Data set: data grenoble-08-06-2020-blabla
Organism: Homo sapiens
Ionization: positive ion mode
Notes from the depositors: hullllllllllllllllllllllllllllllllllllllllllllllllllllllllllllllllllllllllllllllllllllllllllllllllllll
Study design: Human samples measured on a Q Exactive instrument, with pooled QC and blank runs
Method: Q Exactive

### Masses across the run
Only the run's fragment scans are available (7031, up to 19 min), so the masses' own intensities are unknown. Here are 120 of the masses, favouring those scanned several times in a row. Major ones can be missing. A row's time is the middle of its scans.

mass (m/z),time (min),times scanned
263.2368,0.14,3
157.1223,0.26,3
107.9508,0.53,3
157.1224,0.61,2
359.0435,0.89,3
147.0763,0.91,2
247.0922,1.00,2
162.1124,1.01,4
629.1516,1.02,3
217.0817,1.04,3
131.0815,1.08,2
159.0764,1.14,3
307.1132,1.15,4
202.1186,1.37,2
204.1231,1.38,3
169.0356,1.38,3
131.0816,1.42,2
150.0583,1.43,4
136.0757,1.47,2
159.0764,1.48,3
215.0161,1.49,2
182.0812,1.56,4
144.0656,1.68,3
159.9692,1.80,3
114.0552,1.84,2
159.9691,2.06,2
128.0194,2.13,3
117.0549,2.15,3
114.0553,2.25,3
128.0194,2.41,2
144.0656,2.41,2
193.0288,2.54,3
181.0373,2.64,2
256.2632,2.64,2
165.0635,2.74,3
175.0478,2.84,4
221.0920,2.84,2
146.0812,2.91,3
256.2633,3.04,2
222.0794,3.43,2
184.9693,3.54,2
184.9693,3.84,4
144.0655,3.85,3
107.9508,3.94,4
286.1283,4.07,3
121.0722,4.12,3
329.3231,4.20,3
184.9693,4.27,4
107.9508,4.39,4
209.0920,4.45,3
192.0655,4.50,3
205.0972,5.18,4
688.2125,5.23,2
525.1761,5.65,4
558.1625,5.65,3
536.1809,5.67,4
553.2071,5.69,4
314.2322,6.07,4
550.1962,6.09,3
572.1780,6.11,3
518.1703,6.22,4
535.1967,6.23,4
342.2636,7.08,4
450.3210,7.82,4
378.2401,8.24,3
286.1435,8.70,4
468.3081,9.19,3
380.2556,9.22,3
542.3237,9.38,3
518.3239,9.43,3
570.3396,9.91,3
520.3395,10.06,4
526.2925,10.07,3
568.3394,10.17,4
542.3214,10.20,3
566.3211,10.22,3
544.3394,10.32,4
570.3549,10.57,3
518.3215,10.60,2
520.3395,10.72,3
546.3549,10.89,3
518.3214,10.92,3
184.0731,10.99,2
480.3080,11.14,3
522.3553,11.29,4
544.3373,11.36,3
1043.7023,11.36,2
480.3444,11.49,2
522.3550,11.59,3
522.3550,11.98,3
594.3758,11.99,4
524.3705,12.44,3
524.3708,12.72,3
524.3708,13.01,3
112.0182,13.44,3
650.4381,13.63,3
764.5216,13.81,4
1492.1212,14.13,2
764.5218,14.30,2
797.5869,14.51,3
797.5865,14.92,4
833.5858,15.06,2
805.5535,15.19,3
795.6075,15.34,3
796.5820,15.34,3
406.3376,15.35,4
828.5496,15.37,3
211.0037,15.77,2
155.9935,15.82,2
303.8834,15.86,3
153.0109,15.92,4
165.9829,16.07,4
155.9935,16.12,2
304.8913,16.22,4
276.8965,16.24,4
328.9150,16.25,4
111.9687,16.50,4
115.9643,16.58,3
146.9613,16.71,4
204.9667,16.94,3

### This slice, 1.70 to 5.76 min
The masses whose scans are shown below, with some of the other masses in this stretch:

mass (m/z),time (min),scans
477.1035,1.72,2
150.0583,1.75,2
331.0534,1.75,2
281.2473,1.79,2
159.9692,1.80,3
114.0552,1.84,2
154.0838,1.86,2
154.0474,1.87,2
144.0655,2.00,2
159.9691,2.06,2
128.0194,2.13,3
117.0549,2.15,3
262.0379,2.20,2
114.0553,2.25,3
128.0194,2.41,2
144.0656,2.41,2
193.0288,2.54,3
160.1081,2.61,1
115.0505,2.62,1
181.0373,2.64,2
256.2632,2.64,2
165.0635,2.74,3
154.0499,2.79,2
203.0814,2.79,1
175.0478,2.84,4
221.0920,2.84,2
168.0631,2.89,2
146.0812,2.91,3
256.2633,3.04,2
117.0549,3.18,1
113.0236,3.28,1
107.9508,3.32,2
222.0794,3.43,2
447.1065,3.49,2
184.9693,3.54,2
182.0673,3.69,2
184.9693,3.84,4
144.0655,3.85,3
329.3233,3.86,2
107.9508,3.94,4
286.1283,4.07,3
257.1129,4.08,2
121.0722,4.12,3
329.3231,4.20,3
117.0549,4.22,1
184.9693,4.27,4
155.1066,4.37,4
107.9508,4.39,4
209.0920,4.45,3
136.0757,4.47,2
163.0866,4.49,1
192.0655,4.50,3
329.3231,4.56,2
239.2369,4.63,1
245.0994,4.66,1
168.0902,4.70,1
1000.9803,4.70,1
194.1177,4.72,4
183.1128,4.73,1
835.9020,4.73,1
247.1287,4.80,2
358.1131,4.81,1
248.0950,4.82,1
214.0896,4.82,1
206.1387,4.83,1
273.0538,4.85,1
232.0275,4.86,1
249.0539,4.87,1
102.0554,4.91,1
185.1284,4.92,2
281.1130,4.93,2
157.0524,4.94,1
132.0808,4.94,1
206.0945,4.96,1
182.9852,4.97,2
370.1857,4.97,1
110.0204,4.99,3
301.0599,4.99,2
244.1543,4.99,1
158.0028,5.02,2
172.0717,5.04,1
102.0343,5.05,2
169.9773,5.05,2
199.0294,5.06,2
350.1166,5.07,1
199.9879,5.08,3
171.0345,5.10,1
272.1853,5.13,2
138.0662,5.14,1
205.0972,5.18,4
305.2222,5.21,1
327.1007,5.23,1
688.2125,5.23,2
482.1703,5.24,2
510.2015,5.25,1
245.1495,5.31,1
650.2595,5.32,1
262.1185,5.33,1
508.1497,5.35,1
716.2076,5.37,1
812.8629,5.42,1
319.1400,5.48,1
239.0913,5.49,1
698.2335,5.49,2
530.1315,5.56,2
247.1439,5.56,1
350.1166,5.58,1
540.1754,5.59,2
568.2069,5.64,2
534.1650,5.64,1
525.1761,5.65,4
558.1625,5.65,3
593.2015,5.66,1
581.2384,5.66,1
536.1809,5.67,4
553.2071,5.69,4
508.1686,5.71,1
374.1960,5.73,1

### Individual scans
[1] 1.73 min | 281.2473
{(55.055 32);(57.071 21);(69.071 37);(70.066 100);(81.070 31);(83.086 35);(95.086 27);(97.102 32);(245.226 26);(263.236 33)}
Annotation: By mass alone: 97.102 C7H13+, 95.086 C7H11+, 83.086 C6H11+, 81.070 C6H9+, 70.066 C4H8N+, 69.071 C5H9+. Possible markers: 70.066 (proline immonium).

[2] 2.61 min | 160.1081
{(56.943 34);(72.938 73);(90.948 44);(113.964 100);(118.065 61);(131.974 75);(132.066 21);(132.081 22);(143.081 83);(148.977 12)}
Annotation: Tentative composition C6H14N3O2+. Another ion of the same compound would help confirm this. Some main peaks are unassigned, so the spectrum may be mixed.

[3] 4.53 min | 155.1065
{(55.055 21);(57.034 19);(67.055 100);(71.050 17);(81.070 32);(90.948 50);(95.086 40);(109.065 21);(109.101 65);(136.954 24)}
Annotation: C9H15O2+; most likely C9H14O2 as [M+H]+. No structure assigned.
Peaks: 55.055 = C4H7+; 57.034 = C3H5O+ (loss of C6H10O); 67.055 = C5H7+ (loss of C4H8O2); 71.050 = C4H7O+ (loss of C5H8O); 81.070 = C6H9+ (loss of C3H6O2); 95.086 = C7H11+ (loss of C2H4O2); 109.065 = C7H9O+ (loss of C2H6O); 109.101 = C8H13+ (loss of CH2O2)

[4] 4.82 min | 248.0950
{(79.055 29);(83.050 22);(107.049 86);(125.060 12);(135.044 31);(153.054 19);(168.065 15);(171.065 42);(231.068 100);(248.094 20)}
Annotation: Composition C10H18NO4S+; not identified further.
Peaks: 79.055 = C6H7+; 83.050 = C5H7O+; 107.049 = C7H7O+; 125.060 = C7H9O2+; 135.044 = C8H7O2+; 153.054 = C8H9O3+; 168.065 = C8H10NO3+; 171.065 = C8H11O4+ (loss of C2H7NS); 231.068 = C10H15O4S+ (loss of NH3); 248.094 = C10H18NO4S+ (precursor)

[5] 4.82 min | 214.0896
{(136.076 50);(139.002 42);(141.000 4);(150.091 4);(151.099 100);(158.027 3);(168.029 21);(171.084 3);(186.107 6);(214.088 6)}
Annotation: C10H16NO2S+; most likely C10H15NO2S as [M+H]+. No structure assigned. This scan alone may not settle the call.
Candidates for C10H15NO2S [M+H]+, with the chance of each: 4-methoxy-3,5-dimethyl-2-(methylsulfinylmethyl)pyridine, COc1c(C)cnc(CS(C)=O)c1C: 0.41; something else: 0.59
Peaks: 136.076 = C8H10NO+ (loss of C2H6OS); 151.099 = C9H13NO+•; 214.088 = C10H16NO2S+ (precursor)

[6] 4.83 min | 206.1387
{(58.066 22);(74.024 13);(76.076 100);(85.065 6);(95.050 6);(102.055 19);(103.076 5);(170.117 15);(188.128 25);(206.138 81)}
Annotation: Dexpanthenol, C9H19NO4, [M+H]+, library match (level 2). SMILES CC(C)(CO)C(O)C(=O)NCCCO.
Peaks: 58.066 = C3H8N+; 74.024 = C2H4NO2+; 76.076 = C3H10NO+; 85.065 = C5H9O+; 95.050 = C6H7O+; 102.055 = C4H8NO2+ (piece *C(=O)NCCCO); 103.076 = C5H11O2+ (piece *C(O)C(C)(C)CO); 170.117 = C9H16NO2+ (loss of 2 H2O); 188.128 = C9H18NO3+ (loss of H2O); 206.138 = C9H20NO4+ (precursor)

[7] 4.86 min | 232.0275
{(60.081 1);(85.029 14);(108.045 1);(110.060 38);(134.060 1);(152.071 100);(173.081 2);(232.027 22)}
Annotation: Composition C8H10NO5S+; not identified further.
Peaks: 85.029 = C4H5O2+; 110.060 = C6H8NO+; 152.071 = C8H10NO2+ (loss of SO3); 232.027 = C8H10NO5S+ (precursor)

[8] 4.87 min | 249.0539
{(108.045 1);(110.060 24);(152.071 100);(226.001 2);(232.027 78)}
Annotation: C8H9NO5S, seen as [M+NH4]+; assigned to Paracetamol sulfate, CC(=O)Nc1ccc(OS(=O)(=O)O)cc1.
Candidates for C8H9NO5S [M+NH4]+, with the chance of each: Paracetamol sulfate, CC(=O)Nc1ccc(OS(=O)(=O)O)cc1: 0.96; something else: 0.04
Peaks: 110.060 = C6H8NO+; 152.071 = C8H10NO2+ (piece *Oc1ccc(NC(C)=O)cc1); 232.027 = C8H10NO5S+ (loss of NH3)

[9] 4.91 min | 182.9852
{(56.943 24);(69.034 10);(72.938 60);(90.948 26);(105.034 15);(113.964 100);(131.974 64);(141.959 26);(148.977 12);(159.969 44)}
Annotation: Reads as iron adduct ion (FeC5H7N2O2+). This scan alone may not settle the call.

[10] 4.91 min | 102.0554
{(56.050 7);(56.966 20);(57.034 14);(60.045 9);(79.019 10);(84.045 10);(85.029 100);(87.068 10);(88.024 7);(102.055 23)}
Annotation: C4H8NO2+; most likely C4H7NO2 as [M+H]+. No structure assigned.
Candidates for C4H7NO2 [M+H]+, with the chance of each: Acetoacetamide, CC(=O)CC(N)=O: 0.27; something else: 0.73
Peaks: 56.050 = C3H6N+ (loss of CH2O2); 57.034 = C3H5O+ (loss of CH3NO); 60.045 = C2H6NO+ (loss of C2H2O); 84.045 = C4H6NO+ (loss of H2O); 85.029 = C4H5O2+ (loss of NH3); 102.055 = C4H8NO2+ (precursor)

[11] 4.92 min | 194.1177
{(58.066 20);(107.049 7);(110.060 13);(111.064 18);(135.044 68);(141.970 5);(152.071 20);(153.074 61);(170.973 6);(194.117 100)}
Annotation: C11H16NO2+; most likely C11H15NO2 as [M+H]+. No structure assigned.
Peaks: 58.066 = C3H8N+; 107.049 = C7H7O+ (loss of C4H9NO); 110.060 = C6H8NO+ (loss of C5H8O); 135.044 = C8H7O2+ (loss of C3H9N); 152.071 = C8H10NO2+ (loss of C3H6); 194.117 = C11H16NO2+ (precursor)

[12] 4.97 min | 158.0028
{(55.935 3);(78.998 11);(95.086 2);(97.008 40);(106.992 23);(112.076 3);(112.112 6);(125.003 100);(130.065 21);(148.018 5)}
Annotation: No confident match or formula.

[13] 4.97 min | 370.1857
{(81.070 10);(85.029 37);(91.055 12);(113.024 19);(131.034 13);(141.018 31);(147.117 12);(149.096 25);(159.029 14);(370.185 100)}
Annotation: C18H28NO7+; most likely C18H24O7 as [M+NH4]+. No structure assigned.
Peaks: 81.070 = C6H9+; 85.029 = C4H5O2+; 91.055 = C7H7+; 113.024 = C5H5O3+; 131.034 = C5H7O4+; 141.018 = C6H5O4+; 147.117 = C11H15+; 149.096 = C10H13O+; 159.029 = C6H7O5+; 370.185 = C18H28NO7+ (precursor)

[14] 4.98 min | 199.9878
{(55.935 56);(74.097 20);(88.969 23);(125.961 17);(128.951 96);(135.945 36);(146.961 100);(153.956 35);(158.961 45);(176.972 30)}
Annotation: Likely inorganic or metal-containing ion.

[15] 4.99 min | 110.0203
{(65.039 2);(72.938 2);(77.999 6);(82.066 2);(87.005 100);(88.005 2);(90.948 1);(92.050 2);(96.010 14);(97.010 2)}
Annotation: Likely inorganic or metal-containing ion.

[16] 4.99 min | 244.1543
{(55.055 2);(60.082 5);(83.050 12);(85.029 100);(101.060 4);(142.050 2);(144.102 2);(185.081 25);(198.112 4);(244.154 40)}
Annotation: Composition C12H22NO4+; not identified further. Likely class: Fatty Acyls.
Peaks: 60.082 = C3H10N+; 83.050 = C5H7O+; 85.029 = C4H5O2+; 185.081 = C9H13O4+ (loss of C3H9N); 198.112 = C10H16NO3+ (loss of C2H6O); 244.154 = C12H22NO4+ (precursor)

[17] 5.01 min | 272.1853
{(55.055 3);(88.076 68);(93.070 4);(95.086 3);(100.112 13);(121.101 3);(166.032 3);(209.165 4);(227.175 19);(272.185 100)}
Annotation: Tentative composition C14H26NO4+.
Peaks: 55.055 = C4H7+; 88.076 = C4H10NO+; 93.070 = C7H9+; 95.086 = C7H11+; 100.112 = C6H14N+; 121.101 = C9H13+; 272.185 = C14H26NO4+ (precursor)

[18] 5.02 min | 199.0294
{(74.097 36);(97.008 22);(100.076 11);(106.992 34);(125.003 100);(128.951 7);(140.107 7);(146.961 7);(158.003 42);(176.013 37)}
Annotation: Not annotated.

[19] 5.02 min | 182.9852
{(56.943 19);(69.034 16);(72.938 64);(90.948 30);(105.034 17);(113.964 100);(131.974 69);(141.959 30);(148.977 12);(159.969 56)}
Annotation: Likely inorganic or metal-containing ion. This scan alone may not settle the call.

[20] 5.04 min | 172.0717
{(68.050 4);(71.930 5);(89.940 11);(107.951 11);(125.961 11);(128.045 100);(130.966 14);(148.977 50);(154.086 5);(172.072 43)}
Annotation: C6H9N3O3, seen as [M+H]+; assigned to Metronidazole, Cc1ncc([N+](=O)[O-])n1CCO.
Candidates for C6H9N3O3 [M+H]+, with the chance of each: Metronidazole, Cc1ncc([N+](=O)[O-])n1CCO: 0.98; something else: 0.02
Peaks: 68.050 = C4H6N+; 128.045 = C4H6N3O2+ (loss of C2H4O); 172.072 = C6H10N3O3+ (precursor)

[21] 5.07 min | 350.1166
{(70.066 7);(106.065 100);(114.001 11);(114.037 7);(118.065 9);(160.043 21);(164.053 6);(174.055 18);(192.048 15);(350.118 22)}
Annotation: [M+H]+ of Ampicillin (C16H19N3O4S); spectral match. CC1(C)SC2C(NC(=O)C(N)c3ccccc3)C(=O)N2C1C(=O)O No standard was run, so an isomer is possible.
Peaks: 70.066 = C4H8N+; 106.065 = C7H8N+ (piece *C(N)c1ccccc1); 114.001 = C4H4NOS+; 114.037 = C5H8NS+; 118.065 = C8H8N+; 160.043 = C6H10NO2S+; 164.053 = C9H10NS+; 174.055 = C10H8NO2+; 192.048 = C10H10NOS+; 350.118 = C16H20N3O4S+ (precursor)

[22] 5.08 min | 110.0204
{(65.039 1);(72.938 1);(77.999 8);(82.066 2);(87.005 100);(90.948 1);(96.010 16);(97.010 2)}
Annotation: Likely inorganic or metal-containing ion.

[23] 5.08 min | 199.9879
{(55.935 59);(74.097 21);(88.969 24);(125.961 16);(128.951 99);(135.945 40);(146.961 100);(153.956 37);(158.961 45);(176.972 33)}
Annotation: Likely inorganic or metal-containing ion.

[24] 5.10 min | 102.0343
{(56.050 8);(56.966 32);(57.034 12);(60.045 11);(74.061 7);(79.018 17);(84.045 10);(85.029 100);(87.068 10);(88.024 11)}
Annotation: Unknown.

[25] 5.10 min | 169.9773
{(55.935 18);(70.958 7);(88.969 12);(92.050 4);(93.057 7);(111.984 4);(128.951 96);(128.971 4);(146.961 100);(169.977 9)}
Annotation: Likely inorganic or metal-containing ion.

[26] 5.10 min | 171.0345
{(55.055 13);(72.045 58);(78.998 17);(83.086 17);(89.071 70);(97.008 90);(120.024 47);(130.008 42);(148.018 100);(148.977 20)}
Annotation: No confident match or formula.

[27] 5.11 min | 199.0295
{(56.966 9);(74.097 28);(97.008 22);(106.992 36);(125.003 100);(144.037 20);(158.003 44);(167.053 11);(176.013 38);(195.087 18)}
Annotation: No annotation.

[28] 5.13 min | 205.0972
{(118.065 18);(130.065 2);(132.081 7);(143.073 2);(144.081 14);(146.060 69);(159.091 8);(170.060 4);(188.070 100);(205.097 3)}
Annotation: [M+H]+ of C11H12N2O2, probably Tryptophan, NC(Cc1c[nH]c2ccccc12)C(=O)O.
Candidates for C11H12N2O2 [M+H]+, with the chance of each: Tryptophan, NC(Cc1c[nH]c2ccccc12)C(=O)O: 0.84; something else: 0.16
Peaks: 118.065 = C8H8N+ (piece *c1c[nH]c2ccccc12); 132.081 = C9H10N+ (piece *Cc1c[nH]c2ccccc12); 144.081 = C10H10N+ (loss of CH3NO2); 146.060 = C9H8NO+ (loss of C2H5NO); 159.091 = C10H11N2+ tryptophan immonium; 188.070 = C11H10NO2+ (loss of NH3); 205.097 = C11H13N2O2+ (precursor)

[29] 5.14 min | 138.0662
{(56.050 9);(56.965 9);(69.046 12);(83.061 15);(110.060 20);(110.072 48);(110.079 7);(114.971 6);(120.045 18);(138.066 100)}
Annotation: Composition C6H8N3O+; not identified further.
Peaks: 56.050 = C3H6N+ (loss of C3H2N2O); 69.046 = C3H5N2+ (loss of C3H3NO); 83.061 = C4H7N2+ (loss of C2HNO); 110.072 = C5H8N3+ (loss of CO); 138.066 = C6H8N3O+ (precursor)

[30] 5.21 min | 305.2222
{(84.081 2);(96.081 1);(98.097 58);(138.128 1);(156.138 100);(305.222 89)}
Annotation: C18H29N2O2+; most likely C18H28N2O2 as [M+H]+. No structure assigned.
Peaks: 98.097 = C6H12N+; 156.138 = C9H18NO+; 305.222 = C18H29N2O2+ (precursor)

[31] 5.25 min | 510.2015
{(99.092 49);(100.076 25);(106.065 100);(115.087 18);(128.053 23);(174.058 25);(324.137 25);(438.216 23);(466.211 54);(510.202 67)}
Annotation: By mass alone: 115.087 C5H11N2O+, 106.065 C7H8N+, 100.076 C5H10NO+, 99.092 C5H11N2+.

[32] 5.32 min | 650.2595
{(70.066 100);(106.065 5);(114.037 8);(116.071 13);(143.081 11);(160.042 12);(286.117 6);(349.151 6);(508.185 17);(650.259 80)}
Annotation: By mass alone: 143.081 C6H11N2O2+, 116.071 C5H10NO2+, 106.065 C7H8N+, 70.066 C4H8N+. Possible markers: 70.066 (proline immonium).

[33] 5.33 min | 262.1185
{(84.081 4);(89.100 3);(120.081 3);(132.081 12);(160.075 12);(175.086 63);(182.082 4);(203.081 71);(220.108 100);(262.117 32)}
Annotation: C13H16N3O3+; most likely C13H15N3O3 as [M+H]+. No structure assigned.
Candidates for C13H15N3O3 [M+H]+, with the chance of each: CC(=O)NCCN1C(=O)NC(c2ccccc2)C1=O (in silico): 0.16; something else: 0.84
Peaks: 84.081 = C5H10N+; 132.081 = C9H10N+; 175.086 = C10H11N2O+ (loss of C3H5NO2); 203.081 = C11H11N2O2+ (loss of C2H5NO); 220.108 = C11H14N3O2+ (loss of C2H2O); 262.117 = C13H16N3O3+ (precursor)

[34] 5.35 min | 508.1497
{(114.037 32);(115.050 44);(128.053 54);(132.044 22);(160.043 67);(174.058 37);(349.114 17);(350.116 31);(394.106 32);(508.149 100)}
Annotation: C21H26N5O8S+; most likely C21H25N5O8S as [M+H]+. No structure assigned.
Candidates for C21H25N5O8S [M+H]+, with the chance of each: CC1(C)SC(C(NC(=O)C(NC(=O)N2CCNC(=O)C2=O)c2ccccc2)C(=O)O)NC1C(=O)O (in silico): 0.21; something else: 0.79
Peaks: 114.037 = C5H8NS+; 115.050 = C4H7N2O2+; 128.053 = C6H10NS+; 132.044 = C8H6NO+; 160.043 = C6H10NO2S+; 174.058 = C7H12NO2S+; 349.114 = C19H17N4OS+; 350.116 = C13H22N2O7S+•; 508.149 = C21H26N5O8S+ (precursor)

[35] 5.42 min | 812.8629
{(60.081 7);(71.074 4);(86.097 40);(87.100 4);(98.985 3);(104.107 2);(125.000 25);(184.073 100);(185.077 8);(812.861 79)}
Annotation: By mass alone: 86.097 C5H12N+, 60.081 C3H10N+.

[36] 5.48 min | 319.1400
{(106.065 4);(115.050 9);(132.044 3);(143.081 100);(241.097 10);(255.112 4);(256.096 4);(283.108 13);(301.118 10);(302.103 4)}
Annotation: By mass alone: 143.081 C6H11N2O2+, 115.050 C4H7N2O2+. Formula candidates: C15H19N4O4+, score 0.46.

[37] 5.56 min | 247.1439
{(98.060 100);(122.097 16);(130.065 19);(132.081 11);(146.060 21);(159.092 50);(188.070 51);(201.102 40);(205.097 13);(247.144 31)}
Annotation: Composition C14H19N2O2+; not identified further. Likely class: Carboxylic acids and derivatives.
Peaks: 98.060 = C5H8NO+; 122.097 = C8H12N+; 130.065 = C9H8N+; 132.081 = C9H10N+; 146.060 = C9H8NO+; 159.092 = C10H11N2+ (loss of C4H8O2); 188.070 = C11H10NO2+ (loss of C3H9N); 201.102 = C12H13N2O+ (loss of C2H6O); 205.097 = C11H13N2O2+ (loss of C3H6); 247.144 = C14H19N2O2+ (precursor)

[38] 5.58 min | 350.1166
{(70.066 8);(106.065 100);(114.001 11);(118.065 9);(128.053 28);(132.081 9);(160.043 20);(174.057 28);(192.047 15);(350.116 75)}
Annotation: Level 3: C16H19N3O4S | [M+H]+ | Ampicillin or isomer | C(=O)(O)C1N2C(=O)C(NC(=O)C(N)c3ccccc3)C2SC1(C)C.
Peaks: 70.066 = C4H8N+; 106.065 = C7H8N+; 114.001 = C4H4NOS+; 118.065 = C8H8N+; 160.043 = C6H10NO2S+; 192.047 = C10H10NOS+; 350.116 = C16H20N3O4S+ (precursor)

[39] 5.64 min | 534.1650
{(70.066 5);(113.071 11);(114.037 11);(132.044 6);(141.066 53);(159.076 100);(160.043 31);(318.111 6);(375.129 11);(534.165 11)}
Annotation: Tentatively CC1(C)SC2C(NC(=O)C(NC(=O)N3CCN(CCO)C(=O)C3=O)c3ccccc3)C(=O)N2C1C(=O)O or a related isomer (C23H27N5O8S, [M+H]+).
Peaks: 70.066 = C4H8N+; 113.071 = C5H9N2O+; 114.037 = C5H8NS+; 132.044 = C8H6NO+; 141.066 = C6H9N2O2+; 159.076 = C6H11N2O3+; 160.043 = C6H10NO2S+; 375.129 = C21H19N4OS+; 534.165 = C23H28N5O8S+ (precursor)

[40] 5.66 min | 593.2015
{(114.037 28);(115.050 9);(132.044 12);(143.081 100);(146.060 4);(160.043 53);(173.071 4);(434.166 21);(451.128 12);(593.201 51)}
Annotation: C25H33N6O9S+; most likely C25H32N6O9S as [M+H]+. No structure assigned.
Candidates for C25H32N6O9S [M+H]+, with the chance of each: CCN1CCN(C(=O)NC(C(=O)NC(C(=O)NCC(=O)O)C2NC(C(=O)O)C(C)(C)S2)c2ccccc2)C(=O)C1=O (in silico): 0.21; something else: 0.79
Peaks: 114.037 = C5H8NS+; 115.050 = C4H7N2O2+; 132.044 = C8H6NO+; 143.081 = C6H11N2O2+; 146.060 = C9H8NO+; 160.043 = C6H10NO2S+; 434.166 = C23H24N5O2S+; 593.201 = C25H33N6O9S+ (precursor)

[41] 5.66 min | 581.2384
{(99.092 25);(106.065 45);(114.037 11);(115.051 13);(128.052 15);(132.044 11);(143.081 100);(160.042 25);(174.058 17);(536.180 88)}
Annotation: Tentative composition C25H37N6O8S+.
Candidates for C25H33N5O8S [M+NH4]+, with the chance of each: CCOC(=O)C(NC(=O)C(NC(=O)N1CCN(CC)C(=O)C1=O)c1ccccc1)C1NC(C(=O)O)C(C)(C)S1 (in silico): 0.06; CCOC(=O)C(=O)N(CC)CCNC(=O)NC(C(=O)NC1C(=O)N2C1SC(C)(C)C2C(=O)O)c1ccccc1 (in silico): 0.04; something else: 0.90
Peaks: 99.092 = C5H11N2+; 106.065 = C7H8N+; 114.037 = C5H8NS+; 115.051 = C4H7N2O2+; 128.052 = C6H10NS+; 132.044 = C8H6NO+; 143.081 = C6H11N2O2+; 160.042 = C6H10NO2S+

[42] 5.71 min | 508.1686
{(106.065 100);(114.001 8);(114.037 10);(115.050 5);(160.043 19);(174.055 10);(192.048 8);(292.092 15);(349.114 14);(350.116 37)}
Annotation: By mass alone: 115.050 C4H7N2O2+, 106.065 C7H8N+.

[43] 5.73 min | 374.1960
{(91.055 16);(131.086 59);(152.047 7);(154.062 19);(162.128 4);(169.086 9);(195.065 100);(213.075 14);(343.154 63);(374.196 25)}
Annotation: Composition C21H28NO5+; not identified further.
Peaks: 91.055 = C7H7+; 131.086 = C10H11+; 154.062 = C8H10O3+•; 162.128 = C11H16N+; 169.086 = C9H13O3+; 195.065 = C10H11O4+; 213.075 = C10H13O5+; 374.196 = C21H28NO5+ (precursor)

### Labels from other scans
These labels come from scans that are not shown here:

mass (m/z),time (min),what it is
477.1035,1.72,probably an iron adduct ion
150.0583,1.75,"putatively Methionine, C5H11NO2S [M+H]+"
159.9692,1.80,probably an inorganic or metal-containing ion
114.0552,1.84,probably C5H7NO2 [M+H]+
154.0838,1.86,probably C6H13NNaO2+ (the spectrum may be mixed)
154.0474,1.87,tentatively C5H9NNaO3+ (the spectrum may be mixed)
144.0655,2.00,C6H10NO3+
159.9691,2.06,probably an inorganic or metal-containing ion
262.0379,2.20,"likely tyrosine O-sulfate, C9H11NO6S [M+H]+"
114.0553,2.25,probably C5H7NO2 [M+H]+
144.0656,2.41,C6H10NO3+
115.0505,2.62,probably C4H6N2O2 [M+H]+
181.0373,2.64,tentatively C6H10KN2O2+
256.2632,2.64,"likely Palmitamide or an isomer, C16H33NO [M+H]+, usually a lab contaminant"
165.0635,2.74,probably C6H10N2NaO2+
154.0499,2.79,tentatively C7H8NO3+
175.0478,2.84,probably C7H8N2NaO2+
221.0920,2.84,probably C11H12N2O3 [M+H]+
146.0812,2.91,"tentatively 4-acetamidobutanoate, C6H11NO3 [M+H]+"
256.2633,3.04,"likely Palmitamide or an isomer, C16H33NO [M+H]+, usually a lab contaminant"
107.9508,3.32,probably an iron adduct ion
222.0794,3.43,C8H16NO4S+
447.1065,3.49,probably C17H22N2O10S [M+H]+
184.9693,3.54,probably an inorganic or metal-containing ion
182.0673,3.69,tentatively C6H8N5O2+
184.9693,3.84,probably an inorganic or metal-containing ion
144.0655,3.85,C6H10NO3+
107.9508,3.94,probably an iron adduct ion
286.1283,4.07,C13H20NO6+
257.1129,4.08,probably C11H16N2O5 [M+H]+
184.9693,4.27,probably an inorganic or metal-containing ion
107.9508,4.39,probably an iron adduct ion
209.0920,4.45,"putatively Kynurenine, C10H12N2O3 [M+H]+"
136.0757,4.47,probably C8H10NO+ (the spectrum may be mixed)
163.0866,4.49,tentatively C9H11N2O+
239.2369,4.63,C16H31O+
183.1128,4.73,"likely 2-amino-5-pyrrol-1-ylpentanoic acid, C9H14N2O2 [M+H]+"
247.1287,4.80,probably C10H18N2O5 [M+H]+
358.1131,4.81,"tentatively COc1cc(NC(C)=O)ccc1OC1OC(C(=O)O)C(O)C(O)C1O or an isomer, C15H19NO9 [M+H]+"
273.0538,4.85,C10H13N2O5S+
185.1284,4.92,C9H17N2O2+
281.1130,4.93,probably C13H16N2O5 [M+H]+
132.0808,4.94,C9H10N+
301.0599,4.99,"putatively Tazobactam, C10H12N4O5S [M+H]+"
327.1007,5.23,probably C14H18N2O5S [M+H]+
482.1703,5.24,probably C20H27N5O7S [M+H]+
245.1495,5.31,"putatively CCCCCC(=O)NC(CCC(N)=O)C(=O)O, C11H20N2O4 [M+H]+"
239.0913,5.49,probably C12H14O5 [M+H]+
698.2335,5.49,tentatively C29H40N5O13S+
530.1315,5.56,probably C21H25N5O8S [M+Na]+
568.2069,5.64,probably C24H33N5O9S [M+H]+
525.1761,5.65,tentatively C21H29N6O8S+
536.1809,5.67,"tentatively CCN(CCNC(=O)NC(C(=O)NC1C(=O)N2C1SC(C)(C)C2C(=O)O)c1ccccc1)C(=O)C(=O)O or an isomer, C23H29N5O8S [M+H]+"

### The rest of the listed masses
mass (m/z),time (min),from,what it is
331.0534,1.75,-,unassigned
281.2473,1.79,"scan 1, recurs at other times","unassigned (perhaps background, or a peak's tail)"
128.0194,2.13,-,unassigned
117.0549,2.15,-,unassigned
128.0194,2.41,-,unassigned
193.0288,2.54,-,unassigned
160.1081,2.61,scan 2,tentatively C6H14N3O2+ (the spectrum may be mixed)
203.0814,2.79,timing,probably [M+H-H2O]+ of the molecule that gives 221.0920 (C11H12N2O3)
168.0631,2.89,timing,probably [M+Na]+ of the molecule that gives 146.0812 (tentatively 4-acetamidobutanoate)
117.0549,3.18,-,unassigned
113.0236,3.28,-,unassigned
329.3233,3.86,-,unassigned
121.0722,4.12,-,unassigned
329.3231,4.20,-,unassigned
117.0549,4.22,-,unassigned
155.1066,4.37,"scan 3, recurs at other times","probably C9H14O2 [M+H]+ (perhaps background, or a peak's tail)"
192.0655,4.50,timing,probably [M+H-NH3]+ of the molecule that gives 209.0920 (putatively Kynurenine)
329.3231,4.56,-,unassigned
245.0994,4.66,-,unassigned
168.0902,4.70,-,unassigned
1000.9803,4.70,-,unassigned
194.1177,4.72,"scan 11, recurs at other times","probably C11H15NO2 [M+H]+ (perhaps background, or a peak's tail)"
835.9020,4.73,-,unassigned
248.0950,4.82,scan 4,C10H18NO4S+
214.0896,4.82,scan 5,probably C10H15NO2S [M+H]+
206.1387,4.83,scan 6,"putatively Dexpanthenol, C9H19NO4 [M+H]+"
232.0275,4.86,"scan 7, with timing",probably [M+H]+ of the molecule that gives 249.0539 (Paracetamol sulfate)
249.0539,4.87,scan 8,"Paracetamol sulfate, C8H9NO5S [M+NH4]+"
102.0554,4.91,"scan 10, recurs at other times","probably C4H7NO2 [M+H]+ (perhaps background, or a peak's tail)"
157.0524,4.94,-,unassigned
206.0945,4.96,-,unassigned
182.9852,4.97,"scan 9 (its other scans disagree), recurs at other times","probably an iron adduct ion (perhaps background, or a peak's tail)"
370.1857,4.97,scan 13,probably C18H24O7 [M+NH4]+
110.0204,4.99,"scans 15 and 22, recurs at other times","probably an inorganic or metal-containing ion (perhaps background, or a peak's tail)"
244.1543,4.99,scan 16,C12H22NO4+
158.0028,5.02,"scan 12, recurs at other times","unassigned (perhaps background, or a peak's tail)"
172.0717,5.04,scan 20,"Metronidazole, C6H9N3O3 [M+H]+"
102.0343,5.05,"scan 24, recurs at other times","unassigned (perhaps background, or a peak's tail)"
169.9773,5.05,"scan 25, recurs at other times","probably an inorganic or metal-containing ion (perhaps background, or a peak's tail)"
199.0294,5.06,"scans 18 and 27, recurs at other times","unassigned (perhaps background, or a peak's tail)"
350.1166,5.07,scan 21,"putatively Ampicillin, C16H19N3O4S [M+H]+"
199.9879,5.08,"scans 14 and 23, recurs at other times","probably an inorganic or metal-containing ion (perhaps background, or a peak's tail)"
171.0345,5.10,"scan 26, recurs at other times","unassigned (perhaps background, or a peak's tail)"
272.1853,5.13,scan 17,tentatively C14H26NO4+
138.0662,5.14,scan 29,C6H8N3O+
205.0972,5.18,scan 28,"likely Tryptophan, C11H12N2O2 [M+H]+"
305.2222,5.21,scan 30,probably C18H28N2O2 [M+H]+
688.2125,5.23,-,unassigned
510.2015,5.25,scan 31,unassigned
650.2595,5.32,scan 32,unassigned
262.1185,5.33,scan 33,probably C13H15N3O3 [M+H]+
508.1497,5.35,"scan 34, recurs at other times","probably C21H25N5O8S [M+H]+ (perhaps background, or a peak's tail)"
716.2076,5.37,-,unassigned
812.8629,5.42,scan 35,unassigned
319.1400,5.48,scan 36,unassigned
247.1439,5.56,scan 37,C14H19N2O2+
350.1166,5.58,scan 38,"tentatively Ampicillin or an isomer, C16H19N3O4S [M+H]+"
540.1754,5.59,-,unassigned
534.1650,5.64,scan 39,"tentatively CC1(C)SC2C(NC(=O)C(NC(=O)N3CCN(CCO)C(=O)C3=O)c3ccccc3)C(=O)N2C1C(=O)O or an isomer, C23H27N5O8S [M+H]+"
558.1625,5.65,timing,probably [M+Na]+ of the molecule that gives 536.1809 (C23H29N5O8S)
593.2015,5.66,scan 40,probably C25H32N6O9S [M+H]+
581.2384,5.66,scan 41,tentatively C25H37N6O8S+
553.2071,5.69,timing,probably [M+NH4]+ of the molecule that gives 536.1809 (C23H29N5O8S)
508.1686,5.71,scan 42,unassigned
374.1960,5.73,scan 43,C21H28NO5+

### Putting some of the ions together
- At 2.84 min, 2 masses probably come from one molecule, C11H12N2O3: 221.0920 [M+H]+ and 203.0814 [M+H-H2O]+.
- At 2.91 min, 2 masses probably come from one molecule, tentatively 4-acetamidobutanoate (C6H11NO3): 146.0812 [M+H]+ and 168.0631 [M+Na]+.
- At 4.45 min, 2 masses probably come from one molecule, putatively Kynurenine (C10H12N2O3): 209.0920 [M+H]+ and 192.0655 [M+H-NH3]+.
- At 4.87 min, 2 masses probably come from one molecule, Paracetamol sulfate (C8H9NO5S): 249.0539 [M+NH4]+ and 232.0275 [M+H]+.
- At 5.67 min, 3 masses probably come from one molecule, tentatively CCN(CCNC(=O)NC(C(=O)NC1C(=O)N2C1SC(C)(C)C2C(=O)O)c1ccccc1)C(=O)C(=O)O or an isomer (C23H29N5O8S): 536.1809 [M+H]+, 558.1625 [M+Na]+ and 553.2071 [M+NH4]+.